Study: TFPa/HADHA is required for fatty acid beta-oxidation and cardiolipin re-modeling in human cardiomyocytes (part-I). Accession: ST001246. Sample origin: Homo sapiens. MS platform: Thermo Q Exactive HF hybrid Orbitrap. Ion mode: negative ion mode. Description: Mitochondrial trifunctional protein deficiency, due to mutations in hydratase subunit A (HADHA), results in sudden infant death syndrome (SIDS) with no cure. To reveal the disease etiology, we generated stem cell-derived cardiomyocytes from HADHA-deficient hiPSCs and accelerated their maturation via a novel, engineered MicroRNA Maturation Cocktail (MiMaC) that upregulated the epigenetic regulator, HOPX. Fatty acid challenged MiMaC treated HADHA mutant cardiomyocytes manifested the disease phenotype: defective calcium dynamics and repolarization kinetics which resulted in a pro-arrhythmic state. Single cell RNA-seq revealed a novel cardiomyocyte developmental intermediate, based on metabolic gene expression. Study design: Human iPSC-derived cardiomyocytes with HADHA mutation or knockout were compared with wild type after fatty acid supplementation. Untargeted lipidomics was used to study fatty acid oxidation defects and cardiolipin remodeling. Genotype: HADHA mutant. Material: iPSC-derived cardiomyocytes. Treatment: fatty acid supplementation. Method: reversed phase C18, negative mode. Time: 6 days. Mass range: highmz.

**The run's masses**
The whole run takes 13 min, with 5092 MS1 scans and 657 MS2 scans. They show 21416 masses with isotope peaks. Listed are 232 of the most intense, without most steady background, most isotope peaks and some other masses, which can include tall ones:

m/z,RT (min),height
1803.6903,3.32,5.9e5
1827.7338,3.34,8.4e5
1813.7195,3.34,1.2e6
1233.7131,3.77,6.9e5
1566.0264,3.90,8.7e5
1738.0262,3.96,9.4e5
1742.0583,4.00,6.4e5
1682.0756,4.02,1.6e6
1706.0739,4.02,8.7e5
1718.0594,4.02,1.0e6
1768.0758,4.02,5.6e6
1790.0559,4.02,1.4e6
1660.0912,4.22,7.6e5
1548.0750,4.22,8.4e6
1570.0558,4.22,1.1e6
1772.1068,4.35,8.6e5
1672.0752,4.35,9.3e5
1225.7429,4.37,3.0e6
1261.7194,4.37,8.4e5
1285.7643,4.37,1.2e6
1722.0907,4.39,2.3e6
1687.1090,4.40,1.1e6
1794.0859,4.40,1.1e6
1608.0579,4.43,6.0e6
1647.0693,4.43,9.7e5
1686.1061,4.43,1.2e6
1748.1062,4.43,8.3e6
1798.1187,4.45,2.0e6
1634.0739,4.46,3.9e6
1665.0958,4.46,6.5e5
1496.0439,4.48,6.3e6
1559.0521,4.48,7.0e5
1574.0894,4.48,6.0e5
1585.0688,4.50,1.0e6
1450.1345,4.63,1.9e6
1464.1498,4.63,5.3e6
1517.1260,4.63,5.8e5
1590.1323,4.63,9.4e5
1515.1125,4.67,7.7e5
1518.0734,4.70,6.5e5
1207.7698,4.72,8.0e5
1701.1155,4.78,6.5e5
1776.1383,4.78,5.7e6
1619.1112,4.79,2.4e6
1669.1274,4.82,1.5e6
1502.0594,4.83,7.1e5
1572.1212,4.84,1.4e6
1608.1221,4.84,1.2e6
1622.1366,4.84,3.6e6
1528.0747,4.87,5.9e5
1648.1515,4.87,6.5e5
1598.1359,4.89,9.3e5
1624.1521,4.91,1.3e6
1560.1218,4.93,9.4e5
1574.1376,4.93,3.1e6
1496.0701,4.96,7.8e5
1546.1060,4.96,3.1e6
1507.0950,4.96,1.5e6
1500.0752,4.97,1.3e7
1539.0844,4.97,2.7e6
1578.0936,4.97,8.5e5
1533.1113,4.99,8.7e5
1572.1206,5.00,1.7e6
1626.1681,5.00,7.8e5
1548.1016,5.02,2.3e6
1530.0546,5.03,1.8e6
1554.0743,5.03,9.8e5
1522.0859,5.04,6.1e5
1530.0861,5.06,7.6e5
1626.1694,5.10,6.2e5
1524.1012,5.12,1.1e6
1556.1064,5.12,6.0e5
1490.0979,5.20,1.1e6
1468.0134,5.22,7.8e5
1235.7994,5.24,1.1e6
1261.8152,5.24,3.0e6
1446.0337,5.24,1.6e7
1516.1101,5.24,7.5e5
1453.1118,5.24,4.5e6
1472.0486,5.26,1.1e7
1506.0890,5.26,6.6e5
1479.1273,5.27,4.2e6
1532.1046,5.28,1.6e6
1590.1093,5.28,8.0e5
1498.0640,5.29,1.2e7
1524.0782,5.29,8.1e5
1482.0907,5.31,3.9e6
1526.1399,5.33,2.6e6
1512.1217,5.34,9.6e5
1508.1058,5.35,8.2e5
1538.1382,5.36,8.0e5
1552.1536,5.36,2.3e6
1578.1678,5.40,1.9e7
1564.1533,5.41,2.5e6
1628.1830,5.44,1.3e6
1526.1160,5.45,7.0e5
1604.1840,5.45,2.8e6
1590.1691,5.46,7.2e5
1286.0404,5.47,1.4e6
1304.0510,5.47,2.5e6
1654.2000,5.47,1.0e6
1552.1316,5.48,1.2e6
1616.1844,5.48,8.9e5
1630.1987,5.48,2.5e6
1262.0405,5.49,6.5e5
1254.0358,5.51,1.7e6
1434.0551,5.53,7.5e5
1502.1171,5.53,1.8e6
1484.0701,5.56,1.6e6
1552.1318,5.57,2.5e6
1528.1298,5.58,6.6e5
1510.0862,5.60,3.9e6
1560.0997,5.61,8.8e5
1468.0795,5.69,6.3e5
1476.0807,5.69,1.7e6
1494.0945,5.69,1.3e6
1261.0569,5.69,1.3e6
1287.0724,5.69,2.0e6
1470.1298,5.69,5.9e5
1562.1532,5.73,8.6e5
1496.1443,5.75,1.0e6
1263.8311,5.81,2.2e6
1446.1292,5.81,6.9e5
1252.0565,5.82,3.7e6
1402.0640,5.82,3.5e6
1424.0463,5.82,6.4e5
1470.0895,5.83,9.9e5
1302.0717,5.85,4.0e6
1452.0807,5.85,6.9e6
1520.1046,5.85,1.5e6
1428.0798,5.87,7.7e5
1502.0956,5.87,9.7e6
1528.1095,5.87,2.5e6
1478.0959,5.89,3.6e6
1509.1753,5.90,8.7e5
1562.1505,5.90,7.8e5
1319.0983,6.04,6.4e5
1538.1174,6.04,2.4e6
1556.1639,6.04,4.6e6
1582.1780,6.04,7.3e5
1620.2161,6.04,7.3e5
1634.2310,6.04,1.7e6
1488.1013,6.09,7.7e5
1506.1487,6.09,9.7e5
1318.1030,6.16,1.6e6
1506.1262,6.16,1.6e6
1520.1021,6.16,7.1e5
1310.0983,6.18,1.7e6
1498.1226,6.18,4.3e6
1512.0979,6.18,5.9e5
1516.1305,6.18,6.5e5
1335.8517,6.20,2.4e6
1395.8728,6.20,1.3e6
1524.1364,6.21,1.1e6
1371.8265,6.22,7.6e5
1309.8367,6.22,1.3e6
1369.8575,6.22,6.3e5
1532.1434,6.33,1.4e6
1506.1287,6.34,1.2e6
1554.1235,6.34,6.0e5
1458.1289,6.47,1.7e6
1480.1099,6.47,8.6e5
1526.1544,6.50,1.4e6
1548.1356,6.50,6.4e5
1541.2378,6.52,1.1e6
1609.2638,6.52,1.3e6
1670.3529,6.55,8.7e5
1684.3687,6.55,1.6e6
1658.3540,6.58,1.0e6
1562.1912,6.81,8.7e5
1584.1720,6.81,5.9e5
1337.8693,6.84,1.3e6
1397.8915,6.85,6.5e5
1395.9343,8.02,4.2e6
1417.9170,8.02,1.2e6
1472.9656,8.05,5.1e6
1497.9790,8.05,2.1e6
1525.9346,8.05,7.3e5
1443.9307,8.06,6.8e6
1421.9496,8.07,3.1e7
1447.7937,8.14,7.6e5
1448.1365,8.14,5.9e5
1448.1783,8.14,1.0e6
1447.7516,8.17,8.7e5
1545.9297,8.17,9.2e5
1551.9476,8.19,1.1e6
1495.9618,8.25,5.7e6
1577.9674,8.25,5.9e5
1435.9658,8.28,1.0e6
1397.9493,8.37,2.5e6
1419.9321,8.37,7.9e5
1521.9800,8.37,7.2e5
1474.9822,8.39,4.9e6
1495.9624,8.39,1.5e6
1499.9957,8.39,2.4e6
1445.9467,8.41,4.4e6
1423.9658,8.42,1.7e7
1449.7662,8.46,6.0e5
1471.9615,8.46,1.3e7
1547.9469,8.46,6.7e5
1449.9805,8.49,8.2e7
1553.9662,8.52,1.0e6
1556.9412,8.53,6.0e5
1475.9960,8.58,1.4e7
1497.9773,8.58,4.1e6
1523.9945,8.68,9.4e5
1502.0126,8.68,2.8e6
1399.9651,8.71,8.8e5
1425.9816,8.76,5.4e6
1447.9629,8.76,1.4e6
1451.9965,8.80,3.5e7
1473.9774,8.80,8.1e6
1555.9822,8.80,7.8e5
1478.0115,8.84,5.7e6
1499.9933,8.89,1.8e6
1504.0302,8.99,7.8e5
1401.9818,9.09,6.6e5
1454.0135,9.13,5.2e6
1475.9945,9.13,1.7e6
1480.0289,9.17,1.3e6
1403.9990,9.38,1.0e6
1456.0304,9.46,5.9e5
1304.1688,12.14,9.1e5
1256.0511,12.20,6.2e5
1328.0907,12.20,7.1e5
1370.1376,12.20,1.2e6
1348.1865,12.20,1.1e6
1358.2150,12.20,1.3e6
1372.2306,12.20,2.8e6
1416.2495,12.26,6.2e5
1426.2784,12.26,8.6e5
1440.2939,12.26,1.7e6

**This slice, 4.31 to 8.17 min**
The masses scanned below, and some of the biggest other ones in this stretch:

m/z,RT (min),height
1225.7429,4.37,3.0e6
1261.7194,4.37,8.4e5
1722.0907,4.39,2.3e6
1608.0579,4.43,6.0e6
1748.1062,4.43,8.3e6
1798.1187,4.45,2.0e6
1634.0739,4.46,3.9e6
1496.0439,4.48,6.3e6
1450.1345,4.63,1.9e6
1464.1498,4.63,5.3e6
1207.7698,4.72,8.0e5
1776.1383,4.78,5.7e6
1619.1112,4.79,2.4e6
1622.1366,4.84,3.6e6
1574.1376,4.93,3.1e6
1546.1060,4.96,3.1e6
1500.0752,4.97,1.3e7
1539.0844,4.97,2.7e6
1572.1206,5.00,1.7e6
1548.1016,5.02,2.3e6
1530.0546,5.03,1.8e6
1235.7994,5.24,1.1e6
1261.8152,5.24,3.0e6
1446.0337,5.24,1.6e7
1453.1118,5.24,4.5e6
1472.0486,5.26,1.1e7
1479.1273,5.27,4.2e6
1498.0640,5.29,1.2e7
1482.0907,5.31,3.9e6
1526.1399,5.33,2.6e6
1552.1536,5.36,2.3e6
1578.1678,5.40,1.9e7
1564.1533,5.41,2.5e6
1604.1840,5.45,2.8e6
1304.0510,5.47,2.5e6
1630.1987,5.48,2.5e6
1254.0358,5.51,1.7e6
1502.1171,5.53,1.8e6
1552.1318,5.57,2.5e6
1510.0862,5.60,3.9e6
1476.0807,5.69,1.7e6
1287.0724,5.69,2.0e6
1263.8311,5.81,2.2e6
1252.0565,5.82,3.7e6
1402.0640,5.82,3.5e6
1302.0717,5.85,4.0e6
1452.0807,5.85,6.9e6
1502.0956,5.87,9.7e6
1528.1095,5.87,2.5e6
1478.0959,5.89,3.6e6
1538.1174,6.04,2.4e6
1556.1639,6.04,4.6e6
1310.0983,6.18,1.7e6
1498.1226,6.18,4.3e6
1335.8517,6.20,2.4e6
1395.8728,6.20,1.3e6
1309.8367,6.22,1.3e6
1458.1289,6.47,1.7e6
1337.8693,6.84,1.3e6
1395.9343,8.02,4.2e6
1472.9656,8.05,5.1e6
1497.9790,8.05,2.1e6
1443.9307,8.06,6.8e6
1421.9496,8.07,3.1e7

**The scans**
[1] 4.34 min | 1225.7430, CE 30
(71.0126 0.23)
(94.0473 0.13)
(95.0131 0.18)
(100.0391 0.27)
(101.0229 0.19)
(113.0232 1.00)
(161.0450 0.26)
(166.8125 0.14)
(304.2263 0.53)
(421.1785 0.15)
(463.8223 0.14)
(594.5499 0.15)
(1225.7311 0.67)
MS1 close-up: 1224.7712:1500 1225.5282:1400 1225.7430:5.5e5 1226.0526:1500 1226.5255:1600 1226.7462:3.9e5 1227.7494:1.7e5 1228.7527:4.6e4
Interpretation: C60H109N2O23-; most likely C60H110N2O23 as [M-H]-. No structure assigned.

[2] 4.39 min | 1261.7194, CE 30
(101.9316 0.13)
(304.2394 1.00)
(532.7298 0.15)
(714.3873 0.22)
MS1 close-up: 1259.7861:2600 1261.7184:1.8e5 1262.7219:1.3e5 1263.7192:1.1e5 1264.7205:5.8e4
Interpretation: Appears at about the same time as scan 1, and the two masses fit one molecule, C60H110N2O23, as [M-H]- there and [M+Cl]- here. Tentatively GA1 d18:1/16:0, CCCCCCCCCCCCCC=CC(O)C(COC1OC(CO)C(OC2OC(CO)C(OC3OC(CO)C(O)C(OC4OC(CO)C(O)C(O)C4O)C3NC(C)=O)C(O)C2O)C(O)C1O)NC(=O)CCCCCCCCCCCCCCC or a related isomer (C60H110N2O23, [M+Cl]-). Class: Sphingolipids. Another ion of the same compound would help confirm this.
Peak assignments:
  304.2394 C20H32O2-•

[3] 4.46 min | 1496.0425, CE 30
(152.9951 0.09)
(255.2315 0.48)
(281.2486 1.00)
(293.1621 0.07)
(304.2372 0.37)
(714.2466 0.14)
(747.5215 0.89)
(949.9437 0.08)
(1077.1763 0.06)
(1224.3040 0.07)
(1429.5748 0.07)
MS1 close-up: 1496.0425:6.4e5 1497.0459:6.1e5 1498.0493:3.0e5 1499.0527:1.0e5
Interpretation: Best ion formula, uncertain: C80H153O20P2-. Another ion of the same compound would help confirm this.

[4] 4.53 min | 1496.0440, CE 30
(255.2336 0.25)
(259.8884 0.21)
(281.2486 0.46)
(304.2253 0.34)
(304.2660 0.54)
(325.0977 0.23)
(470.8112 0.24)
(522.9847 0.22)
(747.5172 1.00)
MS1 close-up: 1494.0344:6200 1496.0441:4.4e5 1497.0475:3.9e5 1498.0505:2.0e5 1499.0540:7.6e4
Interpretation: Composition C80H153O20P2-; not identified further. Another ion of the same compound would help confirm this. Some main peaks are unassigned, so the spectrum may be mixed.

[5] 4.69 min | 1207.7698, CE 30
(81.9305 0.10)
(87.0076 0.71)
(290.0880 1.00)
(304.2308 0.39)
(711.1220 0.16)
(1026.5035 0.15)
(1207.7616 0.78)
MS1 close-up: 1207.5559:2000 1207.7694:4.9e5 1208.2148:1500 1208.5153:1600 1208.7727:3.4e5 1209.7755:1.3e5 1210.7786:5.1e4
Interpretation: Best ion formula, uncertain: C61H111N2O21-. A better scan would help confirm this.

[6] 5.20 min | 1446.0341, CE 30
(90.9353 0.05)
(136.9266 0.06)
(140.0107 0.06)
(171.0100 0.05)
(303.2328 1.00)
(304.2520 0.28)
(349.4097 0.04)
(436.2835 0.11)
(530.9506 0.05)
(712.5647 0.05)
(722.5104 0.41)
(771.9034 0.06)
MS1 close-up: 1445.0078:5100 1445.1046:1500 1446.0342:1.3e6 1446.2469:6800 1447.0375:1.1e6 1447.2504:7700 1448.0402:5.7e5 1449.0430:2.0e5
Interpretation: Likely the lipid PE O-36:5 (C41H74NO7P, [2M-H]-). Another ion of the same compound would help confirm this.
Peak assignments:
  304.2520 C19H32N2O-•
  303.2328 C20H31O2-
  171.0100 C2H9N2O3P2-

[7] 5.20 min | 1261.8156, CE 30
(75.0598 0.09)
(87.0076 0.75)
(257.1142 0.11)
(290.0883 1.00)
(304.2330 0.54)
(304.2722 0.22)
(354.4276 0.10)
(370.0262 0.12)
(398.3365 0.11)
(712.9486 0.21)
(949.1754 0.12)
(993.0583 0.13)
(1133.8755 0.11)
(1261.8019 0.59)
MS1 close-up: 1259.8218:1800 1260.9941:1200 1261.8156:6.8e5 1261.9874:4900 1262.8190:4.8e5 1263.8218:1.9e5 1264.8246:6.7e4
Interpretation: C65H117N2O21-; most likely C65H118N2O21 as [M-H]-. No structure assigned.

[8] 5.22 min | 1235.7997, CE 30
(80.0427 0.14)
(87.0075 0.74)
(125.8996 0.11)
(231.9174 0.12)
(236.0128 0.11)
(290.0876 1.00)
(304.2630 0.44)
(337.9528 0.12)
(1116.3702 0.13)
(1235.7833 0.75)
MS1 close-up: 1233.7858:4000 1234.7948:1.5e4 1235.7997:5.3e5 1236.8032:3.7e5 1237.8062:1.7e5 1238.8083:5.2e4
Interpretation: Best ion formula, uncertain: C63H115N2O21-. Class: Sphingolipids.
Peak assignments:
  304.2630 C20H34NO-
  290.0876 C11H16NO8-

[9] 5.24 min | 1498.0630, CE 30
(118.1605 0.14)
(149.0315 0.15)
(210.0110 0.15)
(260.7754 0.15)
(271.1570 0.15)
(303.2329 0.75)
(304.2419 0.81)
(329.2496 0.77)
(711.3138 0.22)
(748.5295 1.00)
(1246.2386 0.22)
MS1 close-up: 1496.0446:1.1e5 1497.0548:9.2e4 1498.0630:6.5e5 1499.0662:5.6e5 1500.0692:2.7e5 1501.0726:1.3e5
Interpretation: Composition C86H151N2O14P2-; not identified further. Class: Glycerophospholipids. Another ion of the same compound would help confirm this.
Peak assignments:
  303.2329 C20H31O2-

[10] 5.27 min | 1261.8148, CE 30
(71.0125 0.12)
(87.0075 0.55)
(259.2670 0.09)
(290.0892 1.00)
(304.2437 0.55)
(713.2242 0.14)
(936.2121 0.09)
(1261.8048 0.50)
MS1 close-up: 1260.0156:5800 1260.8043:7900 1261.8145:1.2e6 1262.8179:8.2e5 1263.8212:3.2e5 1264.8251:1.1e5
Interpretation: Best ion formula, uncertain: C65H117N2O21-. A better scan would help confirm this.

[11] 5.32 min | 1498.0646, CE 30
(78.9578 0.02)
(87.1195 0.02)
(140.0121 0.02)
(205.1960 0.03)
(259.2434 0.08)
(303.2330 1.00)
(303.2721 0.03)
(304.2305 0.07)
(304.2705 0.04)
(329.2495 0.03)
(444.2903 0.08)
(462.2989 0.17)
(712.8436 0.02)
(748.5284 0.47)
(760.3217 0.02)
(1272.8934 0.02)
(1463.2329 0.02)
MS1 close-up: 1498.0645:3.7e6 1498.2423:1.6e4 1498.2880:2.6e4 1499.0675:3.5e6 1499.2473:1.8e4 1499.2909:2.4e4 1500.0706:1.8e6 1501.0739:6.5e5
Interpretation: Best ion formula, uncertain: C86H151N2O14P2-. Another ion of the same compound would help confirm this.
Peak assignments:
  462.2989 C23H45NO6P-
  303.2330 C20H31O2-
  259.2434 C19H31-

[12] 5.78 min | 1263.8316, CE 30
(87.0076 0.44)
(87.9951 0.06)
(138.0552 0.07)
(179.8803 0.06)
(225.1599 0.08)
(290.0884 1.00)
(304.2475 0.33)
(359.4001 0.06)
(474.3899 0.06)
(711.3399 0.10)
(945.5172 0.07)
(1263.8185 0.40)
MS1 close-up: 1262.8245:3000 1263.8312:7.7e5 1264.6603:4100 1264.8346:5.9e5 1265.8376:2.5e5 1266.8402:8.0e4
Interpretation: Best ion formula, uncertain: C65H119N2O21-.
Ranked candidates for C65H120N2O21 [M-H]-:
  GM3 d18:1/24:0, CCCCCCCCCCCCCC=CC(O)C(COC1OC(CO)C(OC2OC(CO)C(O)C(OC3(C(=O)O)CC(O)C(NC(C)=O)C(C(O)C(O)CO)O3)C2O)C(O)C1O)NC(=O)CCCCCCCCCCCCCCCCCCCCCCC 0.07
  GM3 d20:1/22:0, CCCCCCCCCCCCCCCC=CC(O)C(COC1OC(CO)C(OC2OC(CO)C(O)C(OC3(C(=O)O)CC(O)C(NC(C)=O)C(C(O)C(O)CO)O3)C2O)C(O)C1O)NC(=O)CCCCCCCCCCCCCCCCCCCCC 0.05
  not listed 0.88
Peak assignments:
  1263.8185 precursor
  290.0884 C11H16NO8-
  225.1599 C12H21N2O2-
  138.0552 C7H8NO2-

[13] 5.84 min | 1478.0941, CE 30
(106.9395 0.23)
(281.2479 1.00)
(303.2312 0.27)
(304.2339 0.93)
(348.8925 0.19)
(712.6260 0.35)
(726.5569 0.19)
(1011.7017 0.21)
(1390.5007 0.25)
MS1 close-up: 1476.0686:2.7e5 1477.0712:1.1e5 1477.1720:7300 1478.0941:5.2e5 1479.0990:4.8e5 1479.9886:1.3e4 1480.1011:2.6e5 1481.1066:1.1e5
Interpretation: Best ion formula, uncertain: C84H155N2O14P2-.
Peak assignments:
  281.2479 C18H33O2-

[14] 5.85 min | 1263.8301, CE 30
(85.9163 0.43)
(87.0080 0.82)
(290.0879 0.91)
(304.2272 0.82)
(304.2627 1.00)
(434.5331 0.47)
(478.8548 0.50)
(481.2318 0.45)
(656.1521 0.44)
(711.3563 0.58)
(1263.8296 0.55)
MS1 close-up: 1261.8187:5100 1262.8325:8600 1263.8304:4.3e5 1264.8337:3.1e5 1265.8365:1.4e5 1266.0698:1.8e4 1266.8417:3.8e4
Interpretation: Best ion formula, uncertain: C65H119N2O21-.
Ranked candidates for C65H120N2O21 [M-H]-:
  GM3 d18:1/24:0, CCCCCCCCCCCCCC=CC(O)C(COC1OC(CO)C(OC2OC(CO)C(O)C(OC3(C(=O)O)CC(O)C(NC(C)=O)C(C(O)C(O)CO)O3)C2O)C(O)C1O)NC(=O)CCCCCCCCCCCCCCCCCCCCCCC 0.28
  GM3 d20:1/22:0, CCCCCCCCCCCCCCCC=CC(O)C(COC1OC(CO)C(OC2OC(CO)C(O)C(OC3(C(=O)O)CC(O)C(NC(C)=O)C(C(O)C(O)CO)O3)C2O)C(O)C1O)NC(=O)CCCCCCCCCCCCCCCCCCCCC 0.17
  GM3 d18:0/24:1, CCCCCCCCC=CCCCCCCCCCCCCCC(=O)NC(COC1OC(CO)C(OC2OC(CO)C(O)C(OC3(C(=O)O)CC(O)C(NC(C)=O)C(C(O)C(O)CO)O3)C2O)C(O)C1O)C(O)CCCCCCCCCCCCCCC 0.07
  GM3 d20:0/22:1, CCCCCCCCC=CCCCCCCCCCCCC(=O)NC(COC1OC(CO)C(OC2OC(CO)C(O)C(OC3(C(=O)O)CC(O)C(NC(C)=O)C(C(O)C(O)CO)O3)C2O)C(O)C1O)C(O)CCCCCCCCCCCCCCCCC 0.05
  not listed 0.43
Peak assignments:
  1263.8296 precursor
  481.2318 C24H35NO9-•
  304.2272 C19H30NO2-
  290.0879 C11H16NO8-
  87.0080 C3H3O3-

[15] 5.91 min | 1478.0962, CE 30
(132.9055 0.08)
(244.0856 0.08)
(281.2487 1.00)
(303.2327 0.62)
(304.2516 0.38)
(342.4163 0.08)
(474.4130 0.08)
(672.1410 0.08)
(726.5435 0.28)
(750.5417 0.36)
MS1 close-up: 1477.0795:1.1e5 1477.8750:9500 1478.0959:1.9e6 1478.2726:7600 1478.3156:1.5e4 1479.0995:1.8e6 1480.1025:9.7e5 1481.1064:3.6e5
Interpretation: Best ion formula, uncertain: C84H155N2O14P2-. Another ion of the same compound would help confirm this.
Peak assignments:
  304.2516 C19H32N2O-•
  303.2327 C20H31O2-
  281.2487 C18H33O2-

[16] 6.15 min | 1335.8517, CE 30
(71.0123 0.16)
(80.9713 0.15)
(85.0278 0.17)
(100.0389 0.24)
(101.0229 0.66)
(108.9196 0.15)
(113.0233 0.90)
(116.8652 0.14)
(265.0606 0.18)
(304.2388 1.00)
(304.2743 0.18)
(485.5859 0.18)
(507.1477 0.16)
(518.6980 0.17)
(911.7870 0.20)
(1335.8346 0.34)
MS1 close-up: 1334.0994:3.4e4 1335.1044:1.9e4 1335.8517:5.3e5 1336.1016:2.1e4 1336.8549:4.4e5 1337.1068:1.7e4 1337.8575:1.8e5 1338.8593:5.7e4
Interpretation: C68H123N2O23-; most likely C68H124N2O23 as [M-H]-. No structure assigned.

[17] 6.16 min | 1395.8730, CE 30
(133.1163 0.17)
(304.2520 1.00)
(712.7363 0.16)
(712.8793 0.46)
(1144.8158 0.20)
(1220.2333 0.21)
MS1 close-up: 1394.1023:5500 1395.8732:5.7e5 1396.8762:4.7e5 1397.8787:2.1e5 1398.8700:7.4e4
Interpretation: Appears at about the same time as scan 16, and together they fit one molecule, C68H124N2O23, as [M-H]- there and [M+CH3COO]- here. So this ion is probably C70H127N2O25-.
Peak assignments:
  304.2520 C19H32N2O-•

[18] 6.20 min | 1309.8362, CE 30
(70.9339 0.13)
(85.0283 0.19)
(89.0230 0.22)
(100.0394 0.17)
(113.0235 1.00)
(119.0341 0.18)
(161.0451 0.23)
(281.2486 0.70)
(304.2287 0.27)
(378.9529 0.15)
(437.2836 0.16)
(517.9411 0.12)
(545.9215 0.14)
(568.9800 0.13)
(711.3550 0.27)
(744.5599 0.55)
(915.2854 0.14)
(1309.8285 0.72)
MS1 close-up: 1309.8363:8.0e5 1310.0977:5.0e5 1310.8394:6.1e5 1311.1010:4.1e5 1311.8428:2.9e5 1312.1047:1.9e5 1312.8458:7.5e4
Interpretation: C66H121N2O23-; most likely C66H122N2O23 as [M-H]-. No structure assigned.
Ranked candidates:
  GM3 d18:1/24:0, CCCCCCCCCCCCCC=CC(O)C(COC1OC(CO)C(OC2OC(CO)C(O)C(OC3(C(=O)O)CC(O)C(NC(C)=O)C(C(O)C(O)CO)O3)C2O)C(O)C1O)NC(=O)CCCCCCCCCCCCCCCCCCCCCCC as [M+HCOO]- 0.13
  GA1 d20:1/20:0, CCCCCCCCCCCCCCCC=CC(O)C(COC1OC(CO)C(OC2OC(CO)C(OC3OC(CO)C(O)C(OC4OC(CO)C(O)C(O)C4O)C3NC(C)=O)C(O)C2O)C(O)C1O)NC(=O)CCCCCCCCCCCCCCCCCCC as [M-H]- 0.08
  GA1 d18:1/22:0, CCCCCCCCCCCCCC=CC(O)C(COC1OC(CO)C(OC2OC(CO)C(OC3OC(CO)C(O)C(OC4OC(CO)C(O)C(O)C4O)C3NC(C)=O)C(O)C2O)C(O)C1O)NC(=O)CCCCCCCCCCCCCCCCCCCCC as [M-H]- 0.06
  GA1 d18:0/30:5, CCCCCCCCC=CCCCCCCCCCCCC(=O)NC(COC1OC(CO)C(OC2OC(CO)C(OC3OC(CO)C(O)C(OC4OC(CO)C(O)C(O)C4O)C3NC(C)=O)C(O)C2O)C(O)C1O)C(O)CCCCCCCCCCCCCCC as [M-H]- 0.06
  GA1 d20:0/20:1, CCCCCCCCC=CCCCCCCCCCC(=O)NC(COC1OC(CO)C(OC2OC(CO)C(OC3OC(CO)C(O)C(OC4OC(CO)C(O)C(O)C4O)C3NC(C)=O)C(O)C2O)C(O)C1O)C(O)CCCCCCCCCCCCCCCCC as [M-H]- 0.05
  not listed 0.62
Peak assignments:
  1309.8285 precursor
  437.2836 C32H37O-
  304.2287 C19H30NO2-
  281.2486 C18H33O2-
  161.0451 C6H9O5-
  119.0341 C4H7O4-
  113.0235 C5H5O3-
  100.0394 C4H6NO2-

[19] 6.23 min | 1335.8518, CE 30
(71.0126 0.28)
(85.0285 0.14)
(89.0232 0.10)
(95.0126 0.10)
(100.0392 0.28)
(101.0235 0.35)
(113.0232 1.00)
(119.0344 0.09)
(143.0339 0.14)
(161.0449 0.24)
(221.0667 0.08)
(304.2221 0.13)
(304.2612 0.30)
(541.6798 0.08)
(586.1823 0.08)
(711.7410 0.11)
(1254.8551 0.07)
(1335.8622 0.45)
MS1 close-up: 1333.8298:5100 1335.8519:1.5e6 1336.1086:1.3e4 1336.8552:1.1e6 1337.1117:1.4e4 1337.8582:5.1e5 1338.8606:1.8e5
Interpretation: C68H123N2O23-; most likely C68H124N2O23 as [M-H]-. No structure assigned.

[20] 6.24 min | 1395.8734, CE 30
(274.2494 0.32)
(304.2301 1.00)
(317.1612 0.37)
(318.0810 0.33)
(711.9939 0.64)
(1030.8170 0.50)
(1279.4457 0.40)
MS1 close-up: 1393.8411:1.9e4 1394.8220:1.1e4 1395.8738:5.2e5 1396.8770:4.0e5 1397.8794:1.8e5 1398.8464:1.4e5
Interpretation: Appears at about the same time as scan 16, and together they fit one molecule, C68H124N2O23, as [M-H]- there and [M+CH3COO]- here. That would make the ion C70H127N2O25-.

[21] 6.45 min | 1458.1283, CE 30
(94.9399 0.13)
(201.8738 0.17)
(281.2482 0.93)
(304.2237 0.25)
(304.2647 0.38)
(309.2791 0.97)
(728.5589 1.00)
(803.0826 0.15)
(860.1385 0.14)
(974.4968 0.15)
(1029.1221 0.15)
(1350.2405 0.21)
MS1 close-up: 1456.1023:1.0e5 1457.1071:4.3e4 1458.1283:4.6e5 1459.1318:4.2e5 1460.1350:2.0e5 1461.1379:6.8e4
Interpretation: Best ion formula, uncertain: C82H159N2O14P2-. Another ion of the same compound would help confirm this.

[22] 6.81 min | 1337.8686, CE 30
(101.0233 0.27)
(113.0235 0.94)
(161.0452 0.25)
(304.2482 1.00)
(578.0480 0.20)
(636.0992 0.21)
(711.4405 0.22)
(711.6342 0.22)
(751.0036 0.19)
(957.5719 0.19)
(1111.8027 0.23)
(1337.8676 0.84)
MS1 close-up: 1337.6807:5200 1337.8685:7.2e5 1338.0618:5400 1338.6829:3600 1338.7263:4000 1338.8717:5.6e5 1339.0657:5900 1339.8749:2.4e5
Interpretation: Best ion formula, uncertain: C68H125N2O23-.
Ranked candidates:
  Gb4Cer d18:1/24:0, CCCCCCCCCCCCCC=CC(O)C(COC1OC(CO)C(OC2OC(CO)C(OC3OC(CO)C(O)C(OC4OC(CO)C(O)C(O)C4NC(C)=O)C3O)C(O)C2O)C(O)C1O)NC(=O)CCCCCCCCCCCCCCCCCCCCCCC as [M-H]- 0.22
  GA1 d20:1/22:0, CCCCCCCCCCCCCCCC=CC(O)C(COC1OC(CO)C(OC2OC(CO)C(OC3OC(CO)C(O)C(OC4OC(CO)C(O)C(O)C4O)C3NC(C)=O)C(O)C2O)C(O)C1O)NC(=O)CCCCCCCCCCCCCCCCCCCCC as [M-H]- 0.06
  GA1 d18:1/24:0, CCCCCCCCCCCCCC=CC(O)C(COC1OC(CO)C(OC2OC(CO)C(OC3OC(CO)C(O)C(OC4OC(CO)C(O)C(O)C4O)C3NC(C)=O)C(O)C2O)C(O)C1O)NC(=O)CCCCCCCCCCCCCCCCCCCCCCC as [M-H]- 0.05
  iGb4Cer d18:1/24:0, CCCCCCCCCCCCCC=CC(O)C(COC1OC(CO)C(OC2OC(CO)C(O)C(OC3OC(CO)C(O)C(OC4OC(CO)C(O)C(O)C4NC(C)=O)C3O)C2O)C(O)C1O)NC(=O)CCCCCCCCCCCCCCCCCCCCCCC as [M-H]- 0.05
  GM3 d18:1/26:0, CCCCCCCCCCCCCC=CC(O)C(COC1OC(CO)C(OC2OC(CO)C(O)C(OC3(C(=O)O)CC(O)C(NC(C)=O)C(C(O)C(O)CO)O3)C2O)C(O)C1O)NC(=O)CCCCCCCCCCCCCCCCCCCCCCCCC as [M+HCOO]- 0.04
  not listed 0.58
Peak assignments:
  1337.8676 precursor
  304.2482 C16H34NO4-
  161.0452 C6H9O5-
  113.0235 C5H5O3-

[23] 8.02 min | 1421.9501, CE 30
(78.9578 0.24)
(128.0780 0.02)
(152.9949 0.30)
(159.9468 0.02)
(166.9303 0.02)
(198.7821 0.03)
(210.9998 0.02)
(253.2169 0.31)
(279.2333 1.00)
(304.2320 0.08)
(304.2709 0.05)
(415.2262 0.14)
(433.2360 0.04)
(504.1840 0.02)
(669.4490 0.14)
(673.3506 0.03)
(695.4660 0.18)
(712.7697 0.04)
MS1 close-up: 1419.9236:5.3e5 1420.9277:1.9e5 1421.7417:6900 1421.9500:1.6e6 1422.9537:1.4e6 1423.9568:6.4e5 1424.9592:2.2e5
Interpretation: C79H139O17P2-; most likely C79H140O17P2 as [M-H]-. No structure assigned. Class: Glycerophospholipids.
Peak assignments:
  279.2333 C18H31O2-
  253.2169 C16H29O2-
  152.9949 C3H6O5P-

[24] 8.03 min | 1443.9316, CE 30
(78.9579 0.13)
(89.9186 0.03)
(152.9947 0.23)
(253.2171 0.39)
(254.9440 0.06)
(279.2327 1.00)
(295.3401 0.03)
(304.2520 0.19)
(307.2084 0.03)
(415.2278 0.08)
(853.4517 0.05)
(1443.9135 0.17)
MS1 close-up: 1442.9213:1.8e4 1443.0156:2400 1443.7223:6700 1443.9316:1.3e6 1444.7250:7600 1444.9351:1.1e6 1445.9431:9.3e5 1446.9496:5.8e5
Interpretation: Elutes with scan 23, and the two masses fit one molecule, C79H140O17P2, as [M-H]- there and [M+Na-2H]- here. The ion is then C79H138NaO17P2-.
Peak assignments:
  415.2278 C28H31O3-
  279.2327 C18H31O2-
  254.9440 C3H6NaO8P2-
  253.2171 C16H29O2-

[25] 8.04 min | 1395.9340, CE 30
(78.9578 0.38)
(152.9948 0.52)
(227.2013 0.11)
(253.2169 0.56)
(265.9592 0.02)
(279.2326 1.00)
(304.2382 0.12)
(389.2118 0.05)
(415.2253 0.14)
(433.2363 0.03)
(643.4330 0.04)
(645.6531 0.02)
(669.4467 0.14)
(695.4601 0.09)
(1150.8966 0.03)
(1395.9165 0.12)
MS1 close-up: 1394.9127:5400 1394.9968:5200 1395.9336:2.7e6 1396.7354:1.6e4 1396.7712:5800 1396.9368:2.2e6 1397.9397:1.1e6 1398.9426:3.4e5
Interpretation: Best ion formula, uncertain: C77H137O17P2-.
Peak assignments:
  415.2253 C21H36O6P-
  389.2118 C26H29O3-
  279.2326 C18H31O2-
  253.2169 C16H29O2-
  227.2013 C14H27O2-
  152.9948 C3H6O5P-

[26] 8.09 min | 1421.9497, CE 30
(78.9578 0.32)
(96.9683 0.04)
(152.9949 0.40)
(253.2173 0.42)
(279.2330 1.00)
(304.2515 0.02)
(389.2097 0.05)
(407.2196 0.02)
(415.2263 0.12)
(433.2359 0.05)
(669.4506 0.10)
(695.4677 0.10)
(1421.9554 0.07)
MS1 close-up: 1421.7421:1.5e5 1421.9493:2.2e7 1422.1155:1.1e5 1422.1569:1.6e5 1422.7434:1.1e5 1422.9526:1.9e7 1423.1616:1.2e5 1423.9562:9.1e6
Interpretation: C79H139O17P2-; most likely C79H140O17P2 as [M-H]-. No structure assigned. Class: Glycerophospholipids.
Peak assignments:
  1421.9554 precursor
  433.2359 C21H38O7P-
  389.2097 C19H34O6P-
  279.2330 C18H31O2-
  253.2173 C16H29O2-
  152.9949 C3H6O5P-

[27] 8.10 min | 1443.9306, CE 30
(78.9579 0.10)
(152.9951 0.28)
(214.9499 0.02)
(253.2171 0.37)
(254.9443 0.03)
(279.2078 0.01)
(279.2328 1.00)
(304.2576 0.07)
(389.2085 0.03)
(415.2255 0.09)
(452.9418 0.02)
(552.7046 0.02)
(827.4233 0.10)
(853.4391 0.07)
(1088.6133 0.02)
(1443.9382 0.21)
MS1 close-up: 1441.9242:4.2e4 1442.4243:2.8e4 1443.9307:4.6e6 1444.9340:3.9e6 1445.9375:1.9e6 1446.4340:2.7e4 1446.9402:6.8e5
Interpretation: Comes out with scan 23, and the two masses fit one molecule, C79H140O17P2, as [M-H]- there and [M+Na-2H]- here. The ion is then C79H138NaO17P2-.
Peak assignments:
  1443.9382 precursor
  279.2328 C18H31O2-
  253.2171 C16H29O2-

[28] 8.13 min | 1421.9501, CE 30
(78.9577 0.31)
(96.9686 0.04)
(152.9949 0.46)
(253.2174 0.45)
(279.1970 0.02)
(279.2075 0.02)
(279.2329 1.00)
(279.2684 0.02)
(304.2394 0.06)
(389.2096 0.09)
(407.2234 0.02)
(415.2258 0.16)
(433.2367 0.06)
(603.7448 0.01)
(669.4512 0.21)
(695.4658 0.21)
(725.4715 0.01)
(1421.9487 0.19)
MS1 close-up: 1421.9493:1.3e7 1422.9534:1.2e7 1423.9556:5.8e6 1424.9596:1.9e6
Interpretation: C79H139O17P2-; most likely C79H140O17P2 as [M-H]-. No structure assigned. Class: Glycerophospholipids.
Peak assignments:
  1421.9487 precursor
  389.2096 C19H34O6P-
  279.2329 C18H31O2-
  253.2174 C16H29O2-
  152.9949 C3H6O5P-

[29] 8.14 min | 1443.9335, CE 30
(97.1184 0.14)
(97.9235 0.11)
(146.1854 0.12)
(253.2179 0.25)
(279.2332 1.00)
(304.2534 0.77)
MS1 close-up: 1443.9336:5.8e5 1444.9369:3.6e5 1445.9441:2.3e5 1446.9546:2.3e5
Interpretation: Appears at about the same time as scan 23, and together they fit one molecule, C79H140O17P2, as [M-H]- there and [M+Na-2H]- here. The ion is then C79H138NaO17P2-.
Peak assignments:
  279.2332 C18H31O2-
  253.2179 C16H29O2-

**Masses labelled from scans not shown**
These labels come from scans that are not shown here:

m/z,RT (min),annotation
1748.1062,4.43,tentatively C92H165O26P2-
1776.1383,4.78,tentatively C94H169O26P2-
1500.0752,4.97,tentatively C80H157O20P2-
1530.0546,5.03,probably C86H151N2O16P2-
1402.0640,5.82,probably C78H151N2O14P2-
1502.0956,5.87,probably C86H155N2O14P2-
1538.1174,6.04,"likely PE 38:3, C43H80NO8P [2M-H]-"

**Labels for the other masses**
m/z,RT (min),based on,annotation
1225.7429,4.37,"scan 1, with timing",probably [M-H]- of the molecule that gives 1261.7194 (tentatively GA1 d18:1/16:0 or an isomer)
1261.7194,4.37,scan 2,"tentatively GA1 d18:1/16:0 or an isomer, C60H110N2O23 [M+Cl]-"
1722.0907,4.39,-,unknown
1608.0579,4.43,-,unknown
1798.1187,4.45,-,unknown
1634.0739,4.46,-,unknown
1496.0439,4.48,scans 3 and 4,tentatively C80H153O20P2-
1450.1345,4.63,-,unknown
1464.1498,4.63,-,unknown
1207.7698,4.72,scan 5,tentatively C61H111N2O21-
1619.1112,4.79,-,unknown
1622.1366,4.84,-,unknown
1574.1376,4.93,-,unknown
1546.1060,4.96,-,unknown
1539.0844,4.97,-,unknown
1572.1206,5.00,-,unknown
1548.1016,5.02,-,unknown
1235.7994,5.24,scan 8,tentatively C63H115N2O21-
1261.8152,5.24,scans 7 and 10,probably C65H118N2O21 [M-H]-
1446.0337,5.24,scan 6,"likely PE O-36:5, C41H74NO7P [2M-H]-"
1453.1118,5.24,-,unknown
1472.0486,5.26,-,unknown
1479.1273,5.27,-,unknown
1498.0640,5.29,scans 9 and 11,probably C86H151N2O14P2-
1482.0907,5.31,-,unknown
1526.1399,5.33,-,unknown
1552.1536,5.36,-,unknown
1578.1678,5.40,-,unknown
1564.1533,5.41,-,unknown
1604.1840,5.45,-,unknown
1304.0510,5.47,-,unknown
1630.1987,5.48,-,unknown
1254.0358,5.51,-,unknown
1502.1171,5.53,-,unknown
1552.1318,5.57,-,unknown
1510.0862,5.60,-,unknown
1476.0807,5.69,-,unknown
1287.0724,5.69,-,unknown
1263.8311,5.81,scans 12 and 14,tentatively C65H119N2O21-
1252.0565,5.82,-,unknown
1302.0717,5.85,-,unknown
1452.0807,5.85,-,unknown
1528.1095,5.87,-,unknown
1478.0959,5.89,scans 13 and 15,tentatively C84H155N2O14P2-
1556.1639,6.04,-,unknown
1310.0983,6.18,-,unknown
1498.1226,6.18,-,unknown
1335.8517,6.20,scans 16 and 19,probably C68H124N2O23 [M-H]-
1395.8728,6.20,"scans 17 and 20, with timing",probably [M+CH3COO]- of the molecule that gives 1335.8517 (C68H124N2O23)
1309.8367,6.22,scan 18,probably C66H122N2O23 [M-H]-
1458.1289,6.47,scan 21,tentatively C82H159N2O14P2-
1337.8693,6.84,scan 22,tentatively C68H125N2O23-
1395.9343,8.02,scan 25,tentatively C77H137O17P2-
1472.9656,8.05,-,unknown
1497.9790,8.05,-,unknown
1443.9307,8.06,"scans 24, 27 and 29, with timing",probably [M+Na-2H]- of the molecule that gives 1421.9496 (C79H140O17P2)
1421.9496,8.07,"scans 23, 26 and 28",probably C79H140O17P2 [M-H]-

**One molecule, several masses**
- At 4.37 min, 2 masses probably come from one molecule, tentatively GA1 d18:1/16:0 or an isomer (C60H110N2O23): 1261.7194 [M+Cl]- and 1225.7429 [M-H]-.
- At 6.20 min, 2 masses probably come from one molecule, C68H124N2O23: 1335.8517 [M-H]- and 1395.8728 [M+CH3COO]-.
- At 8.07 min, 2 masses probably come from one molecule, C79H140O17P2: 1421.9496 [M-H]- and 1443.9307 [M+Na-2H]-.